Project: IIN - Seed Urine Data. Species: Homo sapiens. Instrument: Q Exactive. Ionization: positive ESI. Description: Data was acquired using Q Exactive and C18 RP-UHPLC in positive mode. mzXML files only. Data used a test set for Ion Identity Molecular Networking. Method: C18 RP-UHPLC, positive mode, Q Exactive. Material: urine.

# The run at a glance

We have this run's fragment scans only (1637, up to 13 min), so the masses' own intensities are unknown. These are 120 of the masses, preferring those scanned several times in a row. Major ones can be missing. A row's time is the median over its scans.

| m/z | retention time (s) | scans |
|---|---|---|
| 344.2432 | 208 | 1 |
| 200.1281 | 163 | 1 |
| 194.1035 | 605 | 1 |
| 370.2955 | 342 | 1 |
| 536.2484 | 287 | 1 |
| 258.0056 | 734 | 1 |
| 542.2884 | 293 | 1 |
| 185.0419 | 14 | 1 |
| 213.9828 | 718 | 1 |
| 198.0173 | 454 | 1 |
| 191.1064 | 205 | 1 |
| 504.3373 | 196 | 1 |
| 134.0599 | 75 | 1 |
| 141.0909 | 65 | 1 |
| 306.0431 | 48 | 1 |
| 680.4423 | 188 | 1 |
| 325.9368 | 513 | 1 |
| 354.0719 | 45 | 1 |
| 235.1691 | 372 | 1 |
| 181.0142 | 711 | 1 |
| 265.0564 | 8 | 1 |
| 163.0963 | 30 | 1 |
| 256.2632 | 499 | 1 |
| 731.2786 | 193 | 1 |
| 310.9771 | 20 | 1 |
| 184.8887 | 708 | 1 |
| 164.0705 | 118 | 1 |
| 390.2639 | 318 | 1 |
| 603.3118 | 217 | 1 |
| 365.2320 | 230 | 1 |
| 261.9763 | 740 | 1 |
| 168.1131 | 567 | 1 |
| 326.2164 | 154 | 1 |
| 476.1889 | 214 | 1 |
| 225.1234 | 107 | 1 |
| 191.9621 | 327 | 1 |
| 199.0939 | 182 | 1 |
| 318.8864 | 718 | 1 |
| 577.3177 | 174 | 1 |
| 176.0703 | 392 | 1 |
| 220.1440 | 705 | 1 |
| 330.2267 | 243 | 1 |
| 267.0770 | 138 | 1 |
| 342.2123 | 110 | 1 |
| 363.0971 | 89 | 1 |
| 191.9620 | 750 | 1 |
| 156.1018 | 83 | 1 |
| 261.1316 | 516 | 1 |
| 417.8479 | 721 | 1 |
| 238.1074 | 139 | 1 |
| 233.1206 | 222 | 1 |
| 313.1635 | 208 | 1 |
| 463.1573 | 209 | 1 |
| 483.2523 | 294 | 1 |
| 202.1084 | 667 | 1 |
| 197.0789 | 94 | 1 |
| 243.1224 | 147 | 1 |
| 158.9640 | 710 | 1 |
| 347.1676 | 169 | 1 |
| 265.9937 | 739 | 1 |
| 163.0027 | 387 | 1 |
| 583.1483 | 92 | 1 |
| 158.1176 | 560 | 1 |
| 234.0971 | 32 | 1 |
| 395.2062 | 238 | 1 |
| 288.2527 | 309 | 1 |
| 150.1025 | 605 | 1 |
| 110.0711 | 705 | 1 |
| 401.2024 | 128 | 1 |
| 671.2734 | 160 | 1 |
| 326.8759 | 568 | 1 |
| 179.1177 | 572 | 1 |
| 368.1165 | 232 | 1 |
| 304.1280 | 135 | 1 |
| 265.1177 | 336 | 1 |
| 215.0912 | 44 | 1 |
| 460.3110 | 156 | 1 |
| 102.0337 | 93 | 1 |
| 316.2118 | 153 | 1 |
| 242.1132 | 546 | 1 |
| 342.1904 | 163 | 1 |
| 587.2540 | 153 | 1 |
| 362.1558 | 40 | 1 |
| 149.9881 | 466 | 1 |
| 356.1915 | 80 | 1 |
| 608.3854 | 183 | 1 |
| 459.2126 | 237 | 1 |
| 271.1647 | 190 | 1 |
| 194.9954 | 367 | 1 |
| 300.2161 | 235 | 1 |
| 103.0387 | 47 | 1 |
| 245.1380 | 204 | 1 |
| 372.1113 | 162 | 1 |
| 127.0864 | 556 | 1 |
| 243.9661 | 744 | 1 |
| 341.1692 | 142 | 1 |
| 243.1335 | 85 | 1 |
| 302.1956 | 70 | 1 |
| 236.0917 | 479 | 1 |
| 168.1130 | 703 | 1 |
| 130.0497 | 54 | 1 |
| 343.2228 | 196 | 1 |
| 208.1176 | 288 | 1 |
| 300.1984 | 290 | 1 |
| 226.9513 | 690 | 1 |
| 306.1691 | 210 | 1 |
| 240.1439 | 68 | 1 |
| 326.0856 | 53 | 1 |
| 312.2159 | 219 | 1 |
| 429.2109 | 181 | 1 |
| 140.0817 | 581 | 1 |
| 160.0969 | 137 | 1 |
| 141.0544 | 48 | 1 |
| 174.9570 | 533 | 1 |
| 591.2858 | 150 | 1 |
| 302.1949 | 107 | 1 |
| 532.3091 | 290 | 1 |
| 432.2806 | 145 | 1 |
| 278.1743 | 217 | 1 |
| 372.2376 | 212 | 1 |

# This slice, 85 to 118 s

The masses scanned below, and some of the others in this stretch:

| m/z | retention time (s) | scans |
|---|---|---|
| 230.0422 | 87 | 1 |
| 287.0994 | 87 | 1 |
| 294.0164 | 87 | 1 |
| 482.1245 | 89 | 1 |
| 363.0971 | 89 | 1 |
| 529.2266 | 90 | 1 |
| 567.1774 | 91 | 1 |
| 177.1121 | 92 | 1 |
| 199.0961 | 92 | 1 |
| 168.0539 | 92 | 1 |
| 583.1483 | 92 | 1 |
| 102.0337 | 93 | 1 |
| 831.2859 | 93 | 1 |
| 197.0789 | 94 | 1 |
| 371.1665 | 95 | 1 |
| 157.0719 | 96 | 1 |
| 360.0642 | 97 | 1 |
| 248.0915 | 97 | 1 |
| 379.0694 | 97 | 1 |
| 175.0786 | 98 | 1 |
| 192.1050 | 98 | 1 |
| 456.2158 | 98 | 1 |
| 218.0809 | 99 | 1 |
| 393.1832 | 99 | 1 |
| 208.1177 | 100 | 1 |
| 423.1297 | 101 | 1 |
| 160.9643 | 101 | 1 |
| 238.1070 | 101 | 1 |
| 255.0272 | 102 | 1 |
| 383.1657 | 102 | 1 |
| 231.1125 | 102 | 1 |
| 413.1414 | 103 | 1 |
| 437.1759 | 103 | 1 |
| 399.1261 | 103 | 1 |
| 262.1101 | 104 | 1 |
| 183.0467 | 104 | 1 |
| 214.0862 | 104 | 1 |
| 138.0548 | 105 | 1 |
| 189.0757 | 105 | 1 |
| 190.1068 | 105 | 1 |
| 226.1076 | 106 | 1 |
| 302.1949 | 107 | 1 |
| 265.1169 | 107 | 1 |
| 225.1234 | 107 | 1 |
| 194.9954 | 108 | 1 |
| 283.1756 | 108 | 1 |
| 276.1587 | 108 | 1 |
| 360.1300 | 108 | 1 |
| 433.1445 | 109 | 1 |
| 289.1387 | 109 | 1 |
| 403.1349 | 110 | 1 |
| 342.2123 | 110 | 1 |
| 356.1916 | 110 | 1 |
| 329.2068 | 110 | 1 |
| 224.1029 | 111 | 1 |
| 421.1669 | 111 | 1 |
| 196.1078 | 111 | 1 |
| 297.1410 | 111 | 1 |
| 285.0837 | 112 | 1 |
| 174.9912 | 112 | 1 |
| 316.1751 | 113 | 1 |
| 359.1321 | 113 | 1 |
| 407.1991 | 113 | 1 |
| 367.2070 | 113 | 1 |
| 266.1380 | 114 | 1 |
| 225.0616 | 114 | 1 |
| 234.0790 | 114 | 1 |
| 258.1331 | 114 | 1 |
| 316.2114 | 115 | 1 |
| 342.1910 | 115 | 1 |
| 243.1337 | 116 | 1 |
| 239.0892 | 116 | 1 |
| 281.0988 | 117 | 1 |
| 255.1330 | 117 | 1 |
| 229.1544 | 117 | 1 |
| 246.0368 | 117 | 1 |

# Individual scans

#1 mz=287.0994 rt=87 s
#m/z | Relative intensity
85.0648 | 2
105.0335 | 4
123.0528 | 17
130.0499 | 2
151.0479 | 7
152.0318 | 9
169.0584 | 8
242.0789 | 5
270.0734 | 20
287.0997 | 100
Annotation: C13H16N2O4, [M+Na]+: Phenylacetylglutamine or an isomer (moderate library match). NC(=O)CCC(NC(=O)Cc1ccccc1)C(=O)O. Class: Organic acids and derivatives > Carboxylic acids and derivatives.
Assigned peaks: 123.0528 = C4H8N2NaO+ (C9H8O3 lost) | 151.0479 = C5H8N2NaO2+ (C8H8O2 lost) | 152.0318 = C5H7NNaO3+ (C8H9NO lost) | 169.0584 = C5H10N2NaO3+ (C8H6O lost) | 270.0734 = C13H13NNaO4+ (NH3 lost) | 287.0997 = C13H16N2NaO4+ (precursor)

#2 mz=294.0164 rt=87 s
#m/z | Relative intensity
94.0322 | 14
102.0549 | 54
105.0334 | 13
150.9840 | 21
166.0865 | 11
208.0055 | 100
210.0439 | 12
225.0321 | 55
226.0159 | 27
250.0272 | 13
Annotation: Mass differences fit CO2 to 250.0272.

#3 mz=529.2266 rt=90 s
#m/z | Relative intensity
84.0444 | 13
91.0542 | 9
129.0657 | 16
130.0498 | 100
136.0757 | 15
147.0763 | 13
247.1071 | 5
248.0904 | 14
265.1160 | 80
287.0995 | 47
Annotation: Comes out with scan 1, and the two masses fit one molecule, C13H16N2O4, as [M+Na]+ there and [2M+H]+ here. That would make the ion C26H33N4O8+.
Assigned peaks: 84.0444 = C4H6NO+ | 91.0542 = C7H7+ | 129.0657 = C5H9N2O2+ | 130.0498 = C5H8NO3+ | 136.0757 = C8H10NO+ | 147.0763 = C5H11N2O3+ | 247.1071 = C13H15N2O3+ | 287.0995 = C10H15N4O6+

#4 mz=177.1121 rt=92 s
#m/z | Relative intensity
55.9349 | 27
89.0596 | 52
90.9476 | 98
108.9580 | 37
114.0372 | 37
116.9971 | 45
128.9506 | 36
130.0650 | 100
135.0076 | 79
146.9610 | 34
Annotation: Best ion formula, uncertain: C8H17O4+. Much of the strong signal is not assigned to this ion.

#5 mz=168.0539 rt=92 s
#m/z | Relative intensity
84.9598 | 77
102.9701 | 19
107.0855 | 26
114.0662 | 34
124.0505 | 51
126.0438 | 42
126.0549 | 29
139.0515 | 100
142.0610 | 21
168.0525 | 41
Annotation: Mass differences fit C2H2O to 126.0438. By mass alone: 126.0549 C6H8NO2+.

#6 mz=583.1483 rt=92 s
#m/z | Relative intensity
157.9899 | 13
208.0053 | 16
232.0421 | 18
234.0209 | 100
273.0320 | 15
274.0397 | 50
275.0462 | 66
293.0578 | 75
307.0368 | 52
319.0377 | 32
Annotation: Tentative formulas, best first: C26H33O11P2+ 0.12.

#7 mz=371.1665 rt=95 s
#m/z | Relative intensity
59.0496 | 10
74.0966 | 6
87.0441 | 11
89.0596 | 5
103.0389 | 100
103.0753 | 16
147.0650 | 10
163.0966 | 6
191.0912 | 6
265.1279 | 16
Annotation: By mass alone: 103.0753 C5H11O2+, 103.0389 C4H7O3+, 87.0441 C4H7O2+, 74.0966 C4H12N+, 59.0496 C3H7O+. Tentative formulas, best first: C16H28NaO8+ 0.22.

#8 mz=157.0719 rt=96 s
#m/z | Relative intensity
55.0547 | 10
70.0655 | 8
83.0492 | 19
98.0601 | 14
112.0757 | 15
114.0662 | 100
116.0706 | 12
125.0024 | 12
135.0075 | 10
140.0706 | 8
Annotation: Likely formula C5H8N4O2 ([M+H]+, ion C5H9N4O2+). (p = 0.96).
Assigned peaks: 70.0655 = C4H8N+ (CHN3O2 lost) | 114.0662 = C4H8N3O+ (HNCO lost)

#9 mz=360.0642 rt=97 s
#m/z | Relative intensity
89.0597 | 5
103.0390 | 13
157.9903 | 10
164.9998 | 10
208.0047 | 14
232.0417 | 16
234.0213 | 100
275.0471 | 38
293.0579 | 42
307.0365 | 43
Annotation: Probably not a sample metabolite as such: iron adduct ion, FeC15H18N3O4+. (p = 0.63)

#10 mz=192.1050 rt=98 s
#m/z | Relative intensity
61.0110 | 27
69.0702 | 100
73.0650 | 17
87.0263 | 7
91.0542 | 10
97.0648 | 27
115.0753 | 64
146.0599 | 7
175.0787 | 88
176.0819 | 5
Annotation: Ion formula C8H18NO2S+; adduct and structure open. (p = 1.00).
Assigned peaks: 61.0110 = C2H5S+ (C6H13NO2 lost) | 69.0702 = C5H9+ (C3H9NO2S lost) | 73.0650 = C4H9O+ (C4H9NOS lost) | 87.0263 = C4H7S+ (C4H11NO2 lost) | 91.0542 = C7H7+ | 97.0648 = C6H9O+ | 115.0753 = C6H11O2+ (C2H7NS lost) | 175.0787 = C8H15O2S+ (NH3 lost)

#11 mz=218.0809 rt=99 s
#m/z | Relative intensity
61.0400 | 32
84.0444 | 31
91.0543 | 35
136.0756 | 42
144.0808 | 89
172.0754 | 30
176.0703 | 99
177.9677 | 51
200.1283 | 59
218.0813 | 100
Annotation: Ion formula C12H12NO3+; adduct and structure open. (p = 0.97).
Assigned peaks: 84.0444 = C4H6NO+ (C8H6O2 lost) | 91.0543 = C7H7+ (C5H5NO3 lost) | 136.0756 = C8H10NO+ (C4H2O2 lost) | 144.0808 = C10H10N+ (C2H2O3 lost) | 172.0754 = C11H10NO+ (CH2O2 lost) | 176.0703 = C10H10NO2+ (C2H2O lost) | 218.0813 = C12H12NO3+ (precursor)

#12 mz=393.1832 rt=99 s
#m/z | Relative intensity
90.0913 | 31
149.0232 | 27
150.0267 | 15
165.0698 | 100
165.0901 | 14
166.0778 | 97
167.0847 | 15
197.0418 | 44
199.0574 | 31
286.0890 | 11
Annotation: By mass alone: 90.0913 C4H12NO+.

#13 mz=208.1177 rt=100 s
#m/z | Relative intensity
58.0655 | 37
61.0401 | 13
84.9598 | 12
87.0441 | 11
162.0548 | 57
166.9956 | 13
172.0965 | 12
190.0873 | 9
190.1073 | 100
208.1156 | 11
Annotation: Ion formula C8H18NO5+; adduct and structure open. (p = 0.98).
Candidates for C8H17NO5 [M+H]+, with the chance of each: Miglitol, OCCN1CC(O)C(O)C(O)C1CO, p=0.25 | N-Ethylglycocyamine, CCN=CC(O)C(O)C(O)C(O)CO, p=0.05 | 3-(ethylamino)-6-(hydroxymethyl)oxane-2,4,5-triol, CCNC1C(O)OC(CO)C(O)C1O, p=0.04 | other, p=0.66
Assigned peaks: 58.0655 = C3H8N+ (C5H10O5 lost) | 87.0441 = C4H7O2+ (C4H11NO3 lost) | 172.0965 = C8H14NO3+ (2 H2O lost) | 190.1073 = C8H16NO4+ (H2O lost) | 208.1156 = C8H18NO5+ (precursor)

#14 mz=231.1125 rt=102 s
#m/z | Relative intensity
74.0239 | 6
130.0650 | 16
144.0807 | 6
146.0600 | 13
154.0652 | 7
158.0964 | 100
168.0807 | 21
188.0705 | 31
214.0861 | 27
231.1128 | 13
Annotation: [M+H]+ of Tetrahydroharman-3-carboxylic acid (C13H14N2O2); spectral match. CC1NC(C(=O)O)Cc2c1[nH]c1ccccc21. Belongs to Alkaloids and derivatives > Harmala alkaloids.
Assigned peaks: 74.0239 = C2H4NO2+ (C11H11N lost) | 130.0650 = C9H8N+ indolylmethyl (quinolinium) | 144.0807 = C10H10N+ (C3H5NO2 lost) | 146.0600 = C9H8NO+ (C4H7NO lost) | 154.0652 = C11H8N+ (C2H7NO2 lost) | 158.0964 = C11H12N+ (C2H3NO2 lost) | 168.0807 = C12H10N+ (CH5NO2 lost) | 188.0705 = C11H10NO2+ (C2H5N lost) | 214.0861 = C13H12NO2+ (NH3 lost) | 231.1128 = C13H15N2O2+ (precursor)

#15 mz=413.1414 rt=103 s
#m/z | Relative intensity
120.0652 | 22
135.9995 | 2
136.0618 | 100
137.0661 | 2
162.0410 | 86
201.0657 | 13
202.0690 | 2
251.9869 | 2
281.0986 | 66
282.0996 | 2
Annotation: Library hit: N6-Threonylcarbamoyladenosine; C15H20N6O8; [M+H]+; CC(O)C(NC(=O)Nc1ncnc2c1ncn2C1OC(CO)C(O)C1O)C(=O)O. Class: Nucleosides, nucleotides, and analogues > Purine nucleosides.
Assigned peaks: 120.0652 = C4H10NO3+ (piece *NC(C(=O)O)C(C)O) | 136.0618 = C5H6N5+ protonated adenine | 162.0410 = C6H4N5O+ | 281.0986 = C10H13N6O4+ (piece *n1cnc2c(NC(=O)NC(C(=O)O)C(C)O)ncnc21)

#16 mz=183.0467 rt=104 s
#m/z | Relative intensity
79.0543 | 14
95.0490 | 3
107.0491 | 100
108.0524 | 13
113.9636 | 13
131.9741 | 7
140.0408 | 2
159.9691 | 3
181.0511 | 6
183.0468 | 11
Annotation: Best ion formula, uncertain: C9H11O2S+. (p = 0.61).
Assigned peaks: 79.0543 = C6H7+ (C3H4O2S lost) | 107.0491 = C7H7O+ (C2H4OS lost) | 183.0468 = C9H11O2S+ (precursor)

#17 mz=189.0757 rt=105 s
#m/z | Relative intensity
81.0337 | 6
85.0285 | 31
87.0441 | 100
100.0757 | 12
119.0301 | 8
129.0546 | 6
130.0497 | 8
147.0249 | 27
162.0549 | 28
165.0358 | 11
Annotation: Likely formula C8H12O5 ([M+H]+, ion C8H13O5+). (p = 0.70).
Candidates for C8H12O5 [M+H]+, with the chance of each: (3-methoxy-3-oxopropyl) 3-oxobutanoate, COC(=O)CCOC(=O)CC(C)=O, p=0.14 | 2-acetyloxyethyl 3-oxobutanoate, CC(=O)CC(=O)OCCOC(C)=O, p=0.10 | 1,3-dioxolan-4-ylmethyl 3-oxobutanoate, CC(=O)CC(=O)OCC1COCO1, p=0.05 | other, p=0.71
Assigned peaks: 81.0337 = C5H5O+ (C3H8O4 lost) | 85.0285 = C4H5O2+ (C4H8O3 lost) | 87.0441 = C4H7O2+ (C4H6O3 lost) | 129.0546 = C6H9O3+ (C2H4O2 lost)

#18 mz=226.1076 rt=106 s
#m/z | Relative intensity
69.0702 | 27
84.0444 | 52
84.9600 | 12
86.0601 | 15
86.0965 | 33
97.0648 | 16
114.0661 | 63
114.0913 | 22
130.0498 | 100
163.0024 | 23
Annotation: Ion formula C11H16NO4+; adduct and structure open. (p = 0.99). Likely class: Carboxylic acids and derivatives.
Assigned peaks: 69.0702 = C5H9+ (C6H7NO4 lost) | 84.0444 = C4H6NO+ (C7H10O3 lost) | 86.0601 = C4H8NO+ (C7H8O3 lost) | 86.0965 = C5H12N+ (C6H4O4 lost) | 97.0648 = C6H9O+ (C5H7NO3 lost) | 114.0913 = C6H12NO+ (C5H4O3 lost) | 130.0498 = C5H8NO3+ (C6H8O lost)

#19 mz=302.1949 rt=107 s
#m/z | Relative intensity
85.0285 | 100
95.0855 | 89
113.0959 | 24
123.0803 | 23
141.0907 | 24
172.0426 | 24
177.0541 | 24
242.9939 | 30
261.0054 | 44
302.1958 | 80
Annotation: Level 3: CAR 8:1;O | C15H27NO5 | [M+H]+.
Assigned peaks: 85.0285 = C4H5O2+ | 95.0855 = C7H11+ | 113.0959 = C7H13O+ (C8H15NO4 lost) | 123.0803 = C8H11O+ (C7H17NO4 lost) | 141.0907 = C8H13O2+ (C7H15NO3 lost) | 302.1958 = C15H28NO5+ (precursor)

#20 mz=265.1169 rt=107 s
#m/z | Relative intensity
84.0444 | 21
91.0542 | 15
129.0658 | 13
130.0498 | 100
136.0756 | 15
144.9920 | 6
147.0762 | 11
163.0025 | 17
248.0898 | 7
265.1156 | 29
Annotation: [M+H]+ of Phenylacetylglutamine (C13H16N2O4); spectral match. c1(CC(=O)NC(CCC(N)=O)C(=O)O)ccccc1. Belongs to Carboxylic acids and derivatives.
Assigned peaks: 84.0444 = C4H6NO+ (C9H11NO3 lost) | 91.0542 = C7H7+ benzyl/tropylium | 129.0658 = C5H9N2O2+ (C8H8O2 lost) | 130.0498 = C5H8NO3+ (piece *C(CCC(N)=O)C(=O)O) | 136.0756 = C8H10NO+ (piece *NC(=O)Cc1ccccc1) | 147.0762 = C5H11N2O3+ (piece *NC(CCC(N)=O)C(=O)O) | 265.1156 = C13H17N2O4+ (precursor)

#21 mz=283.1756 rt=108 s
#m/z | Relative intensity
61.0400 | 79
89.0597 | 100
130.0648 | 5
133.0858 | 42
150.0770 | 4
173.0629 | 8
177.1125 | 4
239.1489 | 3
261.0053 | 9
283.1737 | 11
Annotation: By mass alone: 133.0858 C6H13O3+, 89.0597 C4H9O2+. Tentative formulas, best first: C13H23N4O3+ 0.43.

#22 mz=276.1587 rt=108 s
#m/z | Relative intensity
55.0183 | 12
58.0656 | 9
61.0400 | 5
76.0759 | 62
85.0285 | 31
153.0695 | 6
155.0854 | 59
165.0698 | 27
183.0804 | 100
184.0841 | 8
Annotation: Ion formula C16H22NO3+; adduct and structure open. (p = 0.94).
Assigned peaks: 55.0183 = C3H3O+ | 85.0285 = C4H5O2+ (C12H17NO lost) | 155.0854 = C12H11+ (C4H11NO3 lost) | 165.0698 = C13H9+ | 183.0804 = C13H11O+

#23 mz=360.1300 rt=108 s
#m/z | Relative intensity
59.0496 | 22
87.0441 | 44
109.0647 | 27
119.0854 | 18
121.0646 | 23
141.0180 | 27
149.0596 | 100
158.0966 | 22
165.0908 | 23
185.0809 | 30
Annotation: Best ion formula, uncertain: C15H22NO9+. A better scan would help confirm this. (p = 0.86).
Assigned peaks: 59.0496 = C3H7O+ | 87.0441 = C4H7O2+ | 109.0647 = C7H9O+ | 119.0854 = C9H11+ | 121.0646 = C8H9O+ | 141.0180 = C6H5O4+ | 149.0596 = C9H9O2+ | 158.0966 = C11H12N+ | 165.0908 = C10H13O2+ (C5H9NO7 lost) | 185.0809 = C9H13O4+ (C6H9NO5 lost)

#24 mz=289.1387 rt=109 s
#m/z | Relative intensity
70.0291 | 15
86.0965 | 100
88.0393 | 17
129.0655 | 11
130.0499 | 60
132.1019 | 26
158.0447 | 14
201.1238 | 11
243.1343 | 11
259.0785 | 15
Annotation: Likely formula C12H20N2O6 ([M+H]+, ion C12H21N2O6+). (p = 0.99). Likely class: Carboxylic acids and derivatives.
Assigned peaks: 70.0291 = C3H4NO+ | 86.0965 = C5H12N+ | 88.0393 = C3H6NO2+ | 129.0655 = C5H9N2O2+ (C7H12O4 lost) | 130.0499 = C5H8NO3+ (C7H13NO3 lost) | 132.1019 = C6H14NO2+ (C6H7NO4 lost) | 158.0447 = C6H8NO4+ (C6H13NO2 lost) | 201.1238 = C9H17N2O3+ (C3H4O3 lost) | 243.1343 = C11H19N2O4+ (CH2O2 lost)

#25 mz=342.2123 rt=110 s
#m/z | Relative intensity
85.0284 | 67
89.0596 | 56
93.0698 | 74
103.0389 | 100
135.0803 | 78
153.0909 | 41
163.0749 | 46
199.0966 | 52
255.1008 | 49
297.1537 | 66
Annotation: Mass differences fit C2H7N to 297.1537. Tentative formulas, best first: C14H32NO8+ 0.59. If C14H32NO8+: assigned ions: 297.1537 C12H25O8+, 163.0749 C10H11O2+, 153.0909 C9H13O2+, 135.0803 C9H11O+, 103.0389 C4H7O3+, 93.0698 C7H9+, 89.0596 C4H9O2+, 85.0284 C4H5O2+.

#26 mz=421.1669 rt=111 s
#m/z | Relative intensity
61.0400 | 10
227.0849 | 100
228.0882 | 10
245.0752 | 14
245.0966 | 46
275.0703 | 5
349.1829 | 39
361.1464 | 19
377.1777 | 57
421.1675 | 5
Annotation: Mass differences fit CO2 to 377.1777, C2H4O2 to 361.1464. Tentative formulas, best first: C23H22FN4O3+ 0.17.

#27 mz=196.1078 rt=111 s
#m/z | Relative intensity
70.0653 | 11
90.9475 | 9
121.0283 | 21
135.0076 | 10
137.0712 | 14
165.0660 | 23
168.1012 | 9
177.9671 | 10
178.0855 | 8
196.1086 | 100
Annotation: Best ion formula, uncertain: C9H14N3O2+. (p = 0.79).
Assigned peaks: 70.0653 = C4H8N+ (C5H6N2O2 lost) | 121.0283 = C7H5O2+ (C2H9N3 lost) | 137.0712 = C7H9N2O+ (C2H5NO lost) | 165.0660 = C8H9N2O2+ (CH5N lost) | 196.1086 = C9H14N3O2+ (precursor)

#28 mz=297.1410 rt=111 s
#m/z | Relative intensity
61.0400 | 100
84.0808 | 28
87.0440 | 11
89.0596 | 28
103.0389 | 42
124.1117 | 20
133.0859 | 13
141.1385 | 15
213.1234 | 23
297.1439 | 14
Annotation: By mass alone: 141.1385 C8H17N2+, 133.0859 C6H13O3+, 124.1117 C8H14N+, 103.0389 C4H7O3+, 89.0596 C4H9O2+, 87.0440 C4H7O2+, 84.0808 C5H10N+.

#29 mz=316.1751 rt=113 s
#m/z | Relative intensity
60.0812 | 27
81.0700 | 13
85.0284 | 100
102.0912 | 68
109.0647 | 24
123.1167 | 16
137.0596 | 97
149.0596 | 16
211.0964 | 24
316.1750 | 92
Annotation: [M+H]+ of CAR 8:2;O2, C15H25NO6 (rule-based lipid annotation).
Assigned peaks: 60.0812 = C3H10N+ | 81.0700 = C6H9+ | 85.0284 = C4H5O2+ | 102.0912 = C5H12NO+ | 109.0647 = C7H9O+ | 123.1167 = C9H15+ (C6H11NO6 lost) | 137.0596 = C8H9O2+ (C7H17NO4 lost) | 149.0596 = C9H9O2+ | 211.0964 = C11H15O4+ (C4H11NO2 lost) | 316.1750 = C15H26NO6+ (precursor)

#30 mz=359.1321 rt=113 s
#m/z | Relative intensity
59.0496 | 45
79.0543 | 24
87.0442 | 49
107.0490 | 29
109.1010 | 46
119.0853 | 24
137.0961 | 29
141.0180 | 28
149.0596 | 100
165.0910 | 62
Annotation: Ion formula C16H23O9+; adduct and structure open. (p = 0.92).
Assigned peaks: 59.0496 = C3H7O+ | 79.0543 = C6H7+ | 87.0442 = C4H7O2+ | 107.0490 = C7H7O+ | 109.1010 = C8H13+ | 119.0853 = C9H11+ | 137.0961 = C9H13O+ | 141.0180 = C6H5O4+ | 149.0596 = C9H9O2+ | 165.0910 = C10H13O2+ (C6H10O7 lost)

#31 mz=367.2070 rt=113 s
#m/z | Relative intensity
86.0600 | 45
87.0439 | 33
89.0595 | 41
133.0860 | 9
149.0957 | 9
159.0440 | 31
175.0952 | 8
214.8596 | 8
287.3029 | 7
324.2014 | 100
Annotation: Mass differences fit HNCO to 324.2014. By mass alone: 133.0860 C6H13O3+, 89.0595 C4H9O2+, 87.0439 C4H7O2+, 86.0600 C4H8NO+. Tentative formulas, best first: C15H31N2O8+ 0.37.

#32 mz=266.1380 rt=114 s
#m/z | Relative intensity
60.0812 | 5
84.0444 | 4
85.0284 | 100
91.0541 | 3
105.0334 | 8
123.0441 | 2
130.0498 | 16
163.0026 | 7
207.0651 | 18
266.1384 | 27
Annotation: C14H20NO4, [M]+: Benzoyl-carnitine or an isomer (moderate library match). [N+](C)(C)(C)CC(CC(=O)O)OC(=O)c1ccccc1. (Benzene and substituted derivatives).
Assigned peaks: 60.0812 = C3H10N+ | 85.0284 = C4H5O2+ (C10H15NO2 lost) | 105.0334 = C7H5O+ (C7H15NO3 lost) | 123.0441 = C7H7O2+ (C7H13NO2 lost) | 207.0651 = C11H11O4+ (C3H9N lost) | 266.1384 = C14H20NO4+ (precursor)

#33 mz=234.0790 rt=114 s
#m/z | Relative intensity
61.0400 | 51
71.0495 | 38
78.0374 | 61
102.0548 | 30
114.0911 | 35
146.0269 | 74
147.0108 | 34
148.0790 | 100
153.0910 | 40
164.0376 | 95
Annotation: Likely formula C9H15NO4S ([M+H]+, ion C9H16NO4S+). (p = 0.93). Likely class: Fatty Acyls.
Candidates for C9H15NO4S [M+H]+, with the chance of each: CC(C)C(=O)NCCSC(=O)CC(=O)O, p=0.26 | CCCC(=O)NCCSC(=O)CC(=O)O (in silico), p=0.03 | other, p=0.71
Assigned peaks: 71.0495 = C4H7O+ (C5H9NO3S lost) | 78.0374 = C2H8NS+ (C7H8O4 lost) | 102.0548 = C4H8NO2+ (C5H8O2S lost) | 114.0911 = C6H12NO+ (C3H4O3S lost) | 146.0269 = C5H8NO2S+ (C4H8O2 lost) | 147.0108 = C5H7O3S+ (C4H9NO lost) | 148.0790 = C6H14NOS+ (C3H2O3 lost) | 153.0910 = C9H13O2+ (H3NO2S lost) | 164.0376 = C5H10NO3S+ (C4H6O lost)

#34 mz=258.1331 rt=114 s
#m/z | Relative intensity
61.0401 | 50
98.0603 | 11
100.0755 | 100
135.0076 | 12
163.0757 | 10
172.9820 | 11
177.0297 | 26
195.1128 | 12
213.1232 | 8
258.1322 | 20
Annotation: Best ion formula, uncertain: C12H20NO5+. (p = 0.59).
Assigned peaks: 98.0603 = C5H8NO+ (C7H12O4 lost) | 100.0755 = C5H10NO+ (C7H10O4 lost) | 163.0757 = C10H11O2+ | 258.1322 = C12H20NO5+ (precursor)

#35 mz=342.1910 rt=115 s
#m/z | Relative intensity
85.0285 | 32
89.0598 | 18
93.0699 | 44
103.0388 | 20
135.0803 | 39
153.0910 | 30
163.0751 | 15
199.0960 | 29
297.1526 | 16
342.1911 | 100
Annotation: Lipid: CAR 10:3;O2 (C17H27NO6, [M+H]+).
Assigned peaks: 85.0285 = C4H5O2+ | 89.0598 = C4H9O2+ | 93.0699 = C7H9+ | 103.0388 = C4H7O3+ | 135.0803 = C9H11O+ | 153.0910 = C9H13O2+ (C8H15NO4 lost) | 163.0751 = C10H11O2+ (C7H17NO4 lost) | 199.0960 = C10H15O4+ (C7H13NO2 lost) | 342.1911 = C17H28NO6+ (precursor)

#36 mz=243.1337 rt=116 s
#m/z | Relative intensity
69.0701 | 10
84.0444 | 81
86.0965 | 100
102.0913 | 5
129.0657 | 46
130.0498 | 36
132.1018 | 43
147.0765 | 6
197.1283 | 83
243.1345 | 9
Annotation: Ion formula C11H19N2O4+; adduct and structure open. (p = 1.00). Likely class: Carboxylic acids and derivatives.
Assigned peaks: 69.0701 = C5H9+ (C6H10N2O4 lost) | 84.0444 = C4H6NO+ (C7H13NO3 lost) | 86.0965 = C5H12N+ (C6H7NO4 lost) | 102.0913 = C5H12NO+ (C6H7NO3 lost) | 129.0657 = C5H9N2O2+ (C6H10O2 lost) | 130.0498 = C5H8NO3+ (C6H11NO lost) | 132.1018 = C6H14NO2+ (C5H5NO2 lost) | 147.0765 = C5H11N2O3+ (C6H8O lost) | 197.1283 = C10H17N2O2+ (CH2O2 lost) | 243.1345 = C11H19N2O4+ (precursor)

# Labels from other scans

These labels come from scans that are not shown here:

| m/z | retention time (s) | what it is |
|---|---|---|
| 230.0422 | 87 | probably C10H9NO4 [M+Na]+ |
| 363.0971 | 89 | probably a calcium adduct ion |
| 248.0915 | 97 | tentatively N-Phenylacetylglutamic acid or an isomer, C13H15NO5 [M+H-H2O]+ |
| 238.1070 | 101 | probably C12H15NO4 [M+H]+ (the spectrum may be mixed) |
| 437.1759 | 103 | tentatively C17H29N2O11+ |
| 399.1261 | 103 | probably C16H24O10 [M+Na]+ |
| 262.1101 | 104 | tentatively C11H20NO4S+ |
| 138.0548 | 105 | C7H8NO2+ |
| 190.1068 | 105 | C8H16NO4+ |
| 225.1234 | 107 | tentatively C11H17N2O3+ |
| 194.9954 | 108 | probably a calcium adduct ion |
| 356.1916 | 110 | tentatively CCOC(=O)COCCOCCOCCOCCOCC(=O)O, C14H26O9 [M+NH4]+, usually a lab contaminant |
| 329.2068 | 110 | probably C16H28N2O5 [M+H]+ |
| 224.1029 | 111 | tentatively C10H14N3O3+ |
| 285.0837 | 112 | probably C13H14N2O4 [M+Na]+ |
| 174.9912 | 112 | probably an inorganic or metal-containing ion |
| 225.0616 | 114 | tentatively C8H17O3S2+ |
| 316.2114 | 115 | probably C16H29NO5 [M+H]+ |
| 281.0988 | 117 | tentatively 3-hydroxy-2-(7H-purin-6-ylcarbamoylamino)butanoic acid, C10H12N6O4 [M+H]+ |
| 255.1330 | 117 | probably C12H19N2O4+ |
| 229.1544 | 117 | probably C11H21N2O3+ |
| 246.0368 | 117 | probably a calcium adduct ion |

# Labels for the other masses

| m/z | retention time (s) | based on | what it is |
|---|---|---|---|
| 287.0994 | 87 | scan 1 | tentatively Phenylacetylglutamine or an isomer, C13H16N2O4 [M+Na]+ |
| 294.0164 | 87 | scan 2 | unlabelled |
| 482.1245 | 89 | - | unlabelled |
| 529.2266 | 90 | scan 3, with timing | probably [2M+H]+ of the molecule that gives 287.0994 (tentatively Phenylacetylglutamine or an isomer) |
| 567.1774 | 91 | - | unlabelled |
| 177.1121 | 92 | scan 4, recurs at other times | tentatively C8H17O4+ (the spectrum may be mixed) (perhaps background, or a peak's tail) |
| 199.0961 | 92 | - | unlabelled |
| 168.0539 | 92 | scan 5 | unlabelled |
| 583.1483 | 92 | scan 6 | unlabelled |
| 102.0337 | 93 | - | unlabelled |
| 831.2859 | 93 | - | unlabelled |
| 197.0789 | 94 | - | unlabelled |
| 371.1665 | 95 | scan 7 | unlabelled |
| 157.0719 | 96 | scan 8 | probably C5H8N4O2 [M+H]+ |
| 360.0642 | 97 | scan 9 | probably an iron adduct ion |
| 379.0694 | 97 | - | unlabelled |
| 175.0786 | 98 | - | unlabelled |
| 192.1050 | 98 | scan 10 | C8H18NO2S+ |
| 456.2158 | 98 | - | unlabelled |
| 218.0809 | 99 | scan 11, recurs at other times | C12H12NO3+ (perhaps background, or a peak's tail) |
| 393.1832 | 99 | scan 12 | unlabelled |
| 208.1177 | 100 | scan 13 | C8H18NO5+ |
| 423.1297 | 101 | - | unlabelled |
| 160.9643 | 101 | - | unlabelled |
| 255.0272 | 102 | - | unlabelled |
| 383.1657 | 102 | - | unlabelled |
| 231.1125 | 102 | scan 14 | putatively Tetrahydroharman-3-carboxylic acid, C13H14N2O2 [M+H]+ |
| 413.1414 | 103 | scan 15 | putatively N6-Threonylcarbamoyladenosine, C15H20N6O8 [M+H]+ |
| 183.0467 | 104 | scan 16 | tentatively C9H11O2S+ |
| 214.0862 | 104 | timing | probably [M+H-NH3]+ of the molecule that gives 231.1125 (putatively Tetrahydroharman-3-carboxylic acid) |
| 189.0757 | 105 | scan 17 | probably C8H12O5 [M+H]+ |
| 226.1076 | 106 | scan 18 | C11H16NO4+ |
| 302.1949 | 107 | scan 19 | CAR 8:1;O, C15H27NO5 [M+H]+ |
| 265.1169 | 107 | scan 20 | putatively Phenylacetylglutamine, C13H16N2O4 [M+H]+ |
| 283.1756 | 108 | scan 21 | unlabelled |
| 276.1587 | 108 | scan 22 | C16H22NO3+ |
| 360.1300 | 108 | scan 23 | tentatively C15H22NO9+ |
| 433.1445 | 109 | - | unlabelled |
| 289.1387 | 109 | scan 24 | probably C12H20N2O6 [M+H]+ |
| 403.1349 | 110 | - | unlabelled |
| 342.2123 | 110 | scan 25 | unlabelled |
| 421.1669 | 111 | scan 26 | unlabelled |
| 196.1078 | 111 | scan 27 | tentatively C9H14N3O2+ |
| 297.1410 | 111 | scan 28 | unlabelled |
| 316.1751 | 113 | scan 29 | CAR 8:2;O2, C15H25NO6 [M+H]+ |
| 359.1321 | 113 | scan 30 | C16H23O9+ |
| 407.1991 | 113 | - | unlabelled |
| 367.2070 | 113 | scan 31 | unlabelled |
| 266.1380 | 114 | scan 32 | tentatively Benzoyl-carnitine or an isomer, C14H20NO4 [M]+ |
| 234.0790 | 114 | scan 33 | probably C9H15NO4S [M+H]+ |
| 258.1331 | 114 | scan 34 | tentatively C12H20NO5+ |
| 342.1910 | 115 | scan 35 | CAR 10:3;O2, C17H27NO6 [M+H]+ |
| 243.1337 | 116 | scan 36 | C11H19N2O4+ |
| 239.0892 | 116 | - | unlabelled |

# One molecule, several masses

- At 87 s, 2 masses probably come from one molecule, tentatively Phenylacetylglutamine or an isomer (C13H16N2O4): 287.0994 [M+Na]+ and 529.2266 [2M+H]+.
- At 102 s, 2 masses probably come from one molecule, putatively Tetrahydroharman-3-carboxylic acid (C13H14N2O2): 231.1125 [M+H]+ and 214.0862 [M+H-NH3]+.